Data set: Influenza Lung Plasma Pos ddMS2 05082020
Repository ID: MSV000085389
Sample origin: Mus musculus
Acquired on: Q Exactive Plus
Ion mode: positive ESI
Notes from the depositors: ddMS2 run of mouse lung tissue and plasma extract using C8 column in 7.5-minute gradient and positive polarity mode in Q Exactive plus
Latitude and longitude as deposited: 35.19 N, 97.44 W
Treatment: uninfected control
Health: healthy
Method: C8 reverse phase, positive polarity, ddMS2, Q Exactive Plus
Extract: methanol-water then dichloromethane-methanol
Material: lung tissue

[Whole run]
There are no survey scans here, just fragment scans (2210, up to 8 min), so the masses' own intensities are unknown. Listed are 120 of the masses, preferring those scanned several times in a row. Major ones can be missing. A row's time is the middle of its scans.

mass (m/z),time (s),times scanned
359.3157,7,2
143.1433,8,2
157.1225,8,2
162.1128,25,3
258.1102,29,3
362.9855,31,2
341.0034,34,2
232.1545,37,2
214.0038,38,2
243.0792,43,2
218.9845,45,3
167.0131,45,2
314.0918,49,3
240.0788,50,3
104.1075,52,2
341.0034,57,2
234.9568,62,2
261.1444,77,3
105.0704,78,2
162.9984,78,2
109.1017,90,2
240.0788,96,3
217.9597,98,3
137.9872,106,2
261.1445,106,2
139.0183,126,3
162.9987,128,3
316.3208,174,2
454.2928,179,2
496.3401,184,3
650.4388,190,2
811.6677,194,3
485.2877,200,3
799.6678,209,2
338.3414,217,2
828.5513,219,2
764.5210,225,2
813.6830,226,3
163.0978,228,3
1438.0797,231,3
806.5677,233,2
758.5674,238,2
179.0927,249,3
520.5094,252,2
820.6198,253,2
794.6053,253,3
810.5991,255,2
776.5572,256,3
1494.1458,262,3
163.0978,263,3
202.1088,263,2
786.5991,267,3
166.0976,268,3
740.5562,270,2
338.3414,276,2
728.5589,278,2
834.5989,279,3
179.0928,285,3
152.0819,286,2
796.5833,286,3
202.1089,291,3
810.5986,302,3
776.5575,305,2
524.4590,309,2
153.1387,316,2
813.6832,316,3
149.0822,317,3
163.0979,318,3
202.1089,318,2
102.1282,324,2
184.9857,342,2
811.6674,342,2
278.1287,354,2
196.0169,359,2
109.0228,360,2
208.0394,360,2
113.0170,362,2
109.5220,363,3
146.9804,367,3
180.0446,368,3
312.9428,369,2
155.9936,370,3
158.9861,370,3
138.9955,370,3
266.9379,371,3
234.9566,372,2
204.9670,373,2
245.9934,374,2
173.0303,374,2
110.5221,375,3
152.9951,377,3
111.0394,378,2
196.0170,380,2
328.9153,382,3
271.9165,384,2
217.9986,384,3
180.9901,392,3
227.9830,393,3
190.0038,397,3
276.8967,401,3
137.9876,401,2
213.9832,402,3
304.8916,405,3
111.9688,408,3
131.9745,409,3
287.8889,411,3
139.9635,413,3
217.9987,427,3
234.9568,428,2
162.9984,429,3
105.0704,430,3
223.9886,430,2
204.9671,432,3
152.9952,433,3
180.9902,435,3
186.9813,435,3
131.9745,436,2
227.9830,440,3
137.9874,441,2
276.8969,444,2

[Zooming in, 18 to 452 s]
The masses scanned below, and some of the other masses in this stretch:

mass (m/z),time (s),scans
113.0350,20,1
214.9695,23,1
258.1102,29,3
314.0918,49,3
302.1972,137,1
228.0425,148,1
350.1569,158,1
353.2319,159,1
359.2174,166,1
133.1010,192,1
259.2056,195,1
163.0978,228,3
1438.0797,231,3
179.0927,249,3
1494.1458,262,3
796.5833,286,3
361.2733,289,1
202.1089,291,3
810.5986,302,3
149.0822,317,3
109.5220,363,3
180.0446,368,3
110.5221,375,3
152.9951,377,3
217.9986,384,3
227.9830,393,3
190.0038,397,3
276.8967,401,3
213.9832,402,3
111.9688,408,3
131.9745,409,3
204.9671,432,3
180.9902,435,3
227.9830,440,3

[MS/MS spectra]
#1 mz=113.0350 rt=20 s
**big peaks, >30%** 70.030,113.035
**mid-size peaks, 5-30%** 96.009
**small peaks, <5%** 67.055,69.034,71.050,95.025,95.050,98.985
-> The ion is C4H5N2O2+. (p = 1.00). Likely class: Diazines.
Annotated peaks:
- 70.030 = C3H4NO+ (loss of HNCO)
- 95.025 = C4H3N2O+ (loss of H2O)
- 96.009 = C4H2NO2+ (loss of NH3)
- 113.035 = C4H5N2O2+ (precursor)

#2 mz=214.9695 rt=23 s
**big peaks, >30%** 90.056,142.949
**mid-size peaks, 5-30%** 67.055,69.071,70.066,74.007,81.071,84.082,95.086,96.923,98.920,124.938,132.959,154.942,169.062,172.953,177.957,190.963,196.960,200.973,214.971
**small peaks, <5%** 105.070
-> No confident formula. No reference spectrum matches.

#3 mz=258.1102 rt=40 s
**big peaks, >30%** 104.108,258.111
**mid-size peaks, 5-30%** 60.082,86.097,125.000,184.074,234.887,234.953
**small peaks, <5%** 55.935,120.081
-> Glycero-3-phosphocholine, C8H21NO6P, [M]+, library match (level 2). SMILES C[N+](C)(C)CCOP(=O)(O)OCC(O)CO A positional isomer or stereoisomer could give the same spectrum. Compound class: Lipids and lipid-like molecules / Glycerophospholipids.
Annotated peaks:
- 60.082 = C3H10N+
- 86.097 = C5H12N+
- 104.108 = C5H14NO+
- 125.000 = C2H6O4P+
- 184.074 = C5H15NO4P+ (loss of C3H6O2)
- 258.111 = C8H21NO6P+ (precursor)

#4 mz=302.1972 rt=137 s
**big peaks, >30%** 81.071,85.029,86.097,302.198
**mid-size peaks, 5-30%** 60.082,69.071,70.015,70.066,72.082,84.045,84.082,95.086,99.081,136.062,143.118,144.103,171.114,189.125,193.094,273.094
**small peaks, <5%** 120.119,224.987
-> acylcarnitine; CAR 8:1;O; C15H27NO5; [M+H]+.
Annotated peaks:
- 60.082 = C3H10N+
- 69.071 = C5H9+
- 70.066 = C4H8N+
- 72.082 = C4H10N+
- 81.071 = C6H9+
- 84.045 = C4H6NO+
- 84.082 = C5H10N+
- 85.029 = C4H5O2+
- 86.097 = C5H12N+
- 95.086 = C7H11+
- 99.081 = C6H11O+
- 144.103 = C7H14NO2+
- 302.198 = C15H28NO5+ (precursor)

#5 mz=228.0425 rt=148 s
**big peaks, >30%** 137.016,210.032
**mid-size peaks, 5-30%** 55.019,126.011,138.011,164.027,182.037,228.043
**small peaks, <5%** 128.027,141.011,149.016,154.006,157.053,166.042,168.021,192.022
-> Likely formula C10H10ClNO3 ([M+H]+, ion C10H11ClNO3+). (p = 0.99).
Structure candidates for C10H10ClNO3 [M+H]+, most likely first:
- 4-(4-chlorophenyl)-4-hydroxyiminobutanoic acid, O=C(O)CCC(=NO)c1ccc(Cl)cc1 0.30
- 4-(4-chloroanilino)-4-oxobutanoic acid, O=C(O)CCC(=O)Nc1ccc(Cl)cc1 0.04
- none of these 0.66
Annotated peaks:
- 55.019 = C3H3O+
- 126.011 = C6H5ClN+
- 137.016 = C8H6Cl+ (loss of C2H5NO3)
- 138.011 = C7H5ClN+ (loss of C3H6O3)
- 154.006 = C7H5ClNO+ (loss of C3H6O2)
- 164.027 = C9H7ClN+ (loss of CH2O2 + H2O)
- 182.037 = C9H9ClNO+ (loss of CH2O2)
- 210.032 = C10H9ClNO2+ (loss of H2O)
- 228.043 = C10H11ClNO3+ (precursor)

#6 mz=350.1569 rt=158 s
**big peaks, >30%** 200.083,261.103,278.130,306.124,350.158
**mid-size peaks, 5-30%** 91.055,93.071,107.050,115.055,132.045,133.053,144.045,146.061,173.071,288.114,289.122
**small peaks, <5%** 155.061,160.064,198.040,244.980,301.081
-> By mass alone: 115.055 C9H7+, 107.050 C7H7O+, 93.071 C7H9+, 91.055 C7H7+. No confident formula. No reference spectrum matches.

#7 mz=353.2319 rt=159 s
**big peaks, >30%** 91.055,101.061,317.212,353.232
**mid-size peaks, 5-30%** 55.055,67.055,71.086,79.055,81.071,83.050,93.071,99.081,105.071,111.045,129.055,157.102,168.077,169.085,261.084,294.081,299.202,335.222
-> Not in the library, but it fragments like a known compound (CCC=CCC(O)C=CC1C(O)CC2OC(=CCCCC(=O)O)CC21) offset by +2.0157 = +H2. Formula C20H32O5, [M+H]+. The link is tentative.
Annotated peaks:
- 55.055 = C4H7+
- 67.055 = C5H7+
- 71.086 = C5H11+
- 79.055 = C6H7+
- 81.071 = C6H9+
- 83.050 = C5H7O+
- 91.055 = C7H7+
- 93.071 = C7H9+
- 101.061 = C5H9O2+
- 105.071 = C8H9+
- 111.045 = C6H7O2+
- 129.055 = C6H9O3+
- 157.102 = C12H13+
- 317.212 = C20H29O3+ (loss of 2 H2O)
- 335.222 = C20H31O4+ (loss of H2O)
- 353.232 = C20H33O5+ (precursor)

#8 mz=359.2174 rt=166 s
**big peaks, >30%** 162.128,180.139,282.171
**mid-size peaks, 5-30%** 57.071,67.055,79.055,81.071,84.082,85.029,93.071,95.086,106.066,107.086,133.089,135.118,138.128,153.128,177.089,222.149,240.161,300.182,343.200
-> Likely formula C17H27NO6 ([M+NH4]+, ion C17H31N2O6+). (p = 0.72).
Annotated peaks:
- 57.071 = C4H9+
- 67.055 = C5H7+
- 79.055 = C6H7+
- 81.071 = C6H9+
- 84.082 = C5H10N+
- 85.029 = C4H5O2+
- 93.071 = C7H9+
- 95.086 = C7H11+
- 106.066 = C7H8N+
- 107.086 = C8H11+
- 135.118 = C10H15+
- 138.128 = C9H16N+
- 153.128 = C10H17O+
- 162.128 = C11H16N+
- 180.139 = C11H18NO+
- 240.161 = C13H22NO3+
- 282.171 = C15H24NO4+ (loss of C2H7NO2)
- 300.182 = C15H26NO5+ (loss of C2H5NO)
- 343.200 = C17H29NO6+•

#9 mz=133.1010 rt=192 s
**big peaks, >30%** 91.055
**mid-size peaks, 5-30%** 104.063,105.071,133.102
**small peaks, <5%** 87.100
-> The ion is C10H13+. (p = 0.99).
Annotated peaks:
- 91.055 = C7H7+ (loss of C3H6)
- 104.063 = C8H8+•
- 105.071 = C8H9+ (loss of C2H4)
- 133.102 = C10H13+ (precursor)

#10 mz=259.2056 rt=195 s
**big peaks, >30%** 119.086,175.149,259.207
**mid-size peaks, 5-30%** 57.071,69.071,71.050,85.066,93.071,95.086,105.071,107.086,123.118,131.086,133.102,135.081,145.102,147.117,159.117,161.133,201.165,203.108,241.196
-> The ion is C18H27O+. (p = 1.00). Likely class: Prenol lipids.
Annotated peaks:
- 57.071 = C4H9+
- 69.071 = C5H9+
- 71.050 = C4H7O+
- 85.066 = C5H9O+
- 93.071 = C7H9+
- 95.086 = C7H11+
- 105.071 = C8H9+
- 107.086 = C8H11+
- 119.086 = C9H11+
- 123.118 = C9H15+
- 131.086 = C10H11+
- 133.102 = C10H13+
- 135.081 = C9H11O+
- 145.102 = C11H13+
- 147.117 = C11H15+
- 159.117 = C12H15+
- 161.133 = C12H17+ (loss of C6H10O)
- 175.149 = C13H19+ (loss of C5H8O)
- 201.165 = C15H21+ (loss of C3H6O)
- 241.196 = C18H25+ (loss of H2O)
- 259.207 = C18H27O+ (precursor)

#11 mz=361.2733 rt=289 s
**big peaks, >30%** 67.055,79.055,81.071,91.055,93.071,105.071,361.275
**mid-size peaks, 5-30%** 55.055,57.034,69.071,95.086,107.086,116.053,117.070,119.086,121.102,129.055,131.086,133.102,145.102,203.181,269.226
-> The ion is C23H37O3+. (p = 1.00).
Annotated peaks:
- 55.055 = C4H7+
- 57.034 = C3H5O+
- 67.055 = C5H7+
- 69.071 = C5H9+
- 79.055 = C6H7+
- 81.071 = C6H9+
- 91.055 = C7H7+
- 93.071 = C7H9+
- 95.086 = C7H11+
- 105.071 = C8H9+
- 107.086 = C8H11+
- 117.070 = C9H9+
- 119.086 = C9H11+
- 121.102 = C9H13+
- 129.055 = C6H9O3+
- 131.086 = C10H11+
- 133.102 = C10H13+
- 145.102 = C11H13+
- 203.181 = C15H23+
- 361.275 = C23H37O3+ (precursor)

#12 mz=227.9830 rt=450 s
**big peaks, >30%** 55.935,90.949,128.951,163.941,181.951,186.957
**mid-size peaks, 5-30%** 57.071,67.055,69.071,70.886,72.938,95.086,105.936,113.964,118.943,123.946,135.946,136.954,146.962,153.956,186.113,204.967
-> Reads as inorganic or metal-containing ion. (p = 0.80)

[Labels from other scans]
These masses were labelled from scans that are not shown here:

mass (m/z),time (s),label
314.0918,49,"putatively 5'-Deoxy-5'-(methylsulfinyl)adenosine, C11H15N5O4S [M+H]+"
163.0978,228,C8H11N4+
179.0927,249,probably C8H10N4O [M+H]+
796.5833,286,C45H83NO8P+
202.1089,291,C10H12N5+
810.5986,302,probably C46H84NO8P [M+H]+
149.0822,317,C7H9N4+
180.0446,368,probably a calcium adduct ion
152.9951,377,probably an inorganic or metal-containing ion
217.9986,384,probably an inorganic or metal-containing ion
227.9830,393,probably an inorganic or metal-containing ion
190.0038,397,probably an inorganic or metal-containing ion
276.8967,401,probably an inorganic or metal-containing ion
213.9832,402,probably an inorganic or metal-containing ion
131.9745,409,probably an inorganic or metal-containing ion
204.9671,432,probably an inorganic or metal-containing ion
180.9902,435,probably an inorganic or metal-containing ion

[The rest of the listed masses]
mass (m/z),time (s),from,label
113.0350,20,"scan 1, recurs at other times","C4H5N2O2+ (perhaps background, or a peak's tail)"
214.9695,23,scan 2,unlabelled
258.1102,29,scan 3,"putatively Glycero-3-phosphocholine, C8H21NO6P [M]+"
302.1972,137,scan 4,"CAR 8:1;O, C15H27NO5 [M+H]+"
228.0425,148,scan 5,probably C10H10ClNO3 [M+H]+
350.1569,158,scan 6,unlabelled
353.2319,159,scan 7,probably C20H32O5 [M+H]+
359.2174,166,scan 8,probably C17H27NO6 [M+NH4]+
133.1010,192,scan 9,C10H13+
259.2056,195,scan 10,C18H27O+
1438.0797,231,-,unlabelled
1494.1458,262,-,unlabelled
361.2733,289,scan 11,C23H37O3+
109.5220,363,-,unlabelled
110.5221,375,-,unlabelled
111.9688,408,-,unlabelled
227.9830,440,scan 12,probably an inorganic or metal-containing ion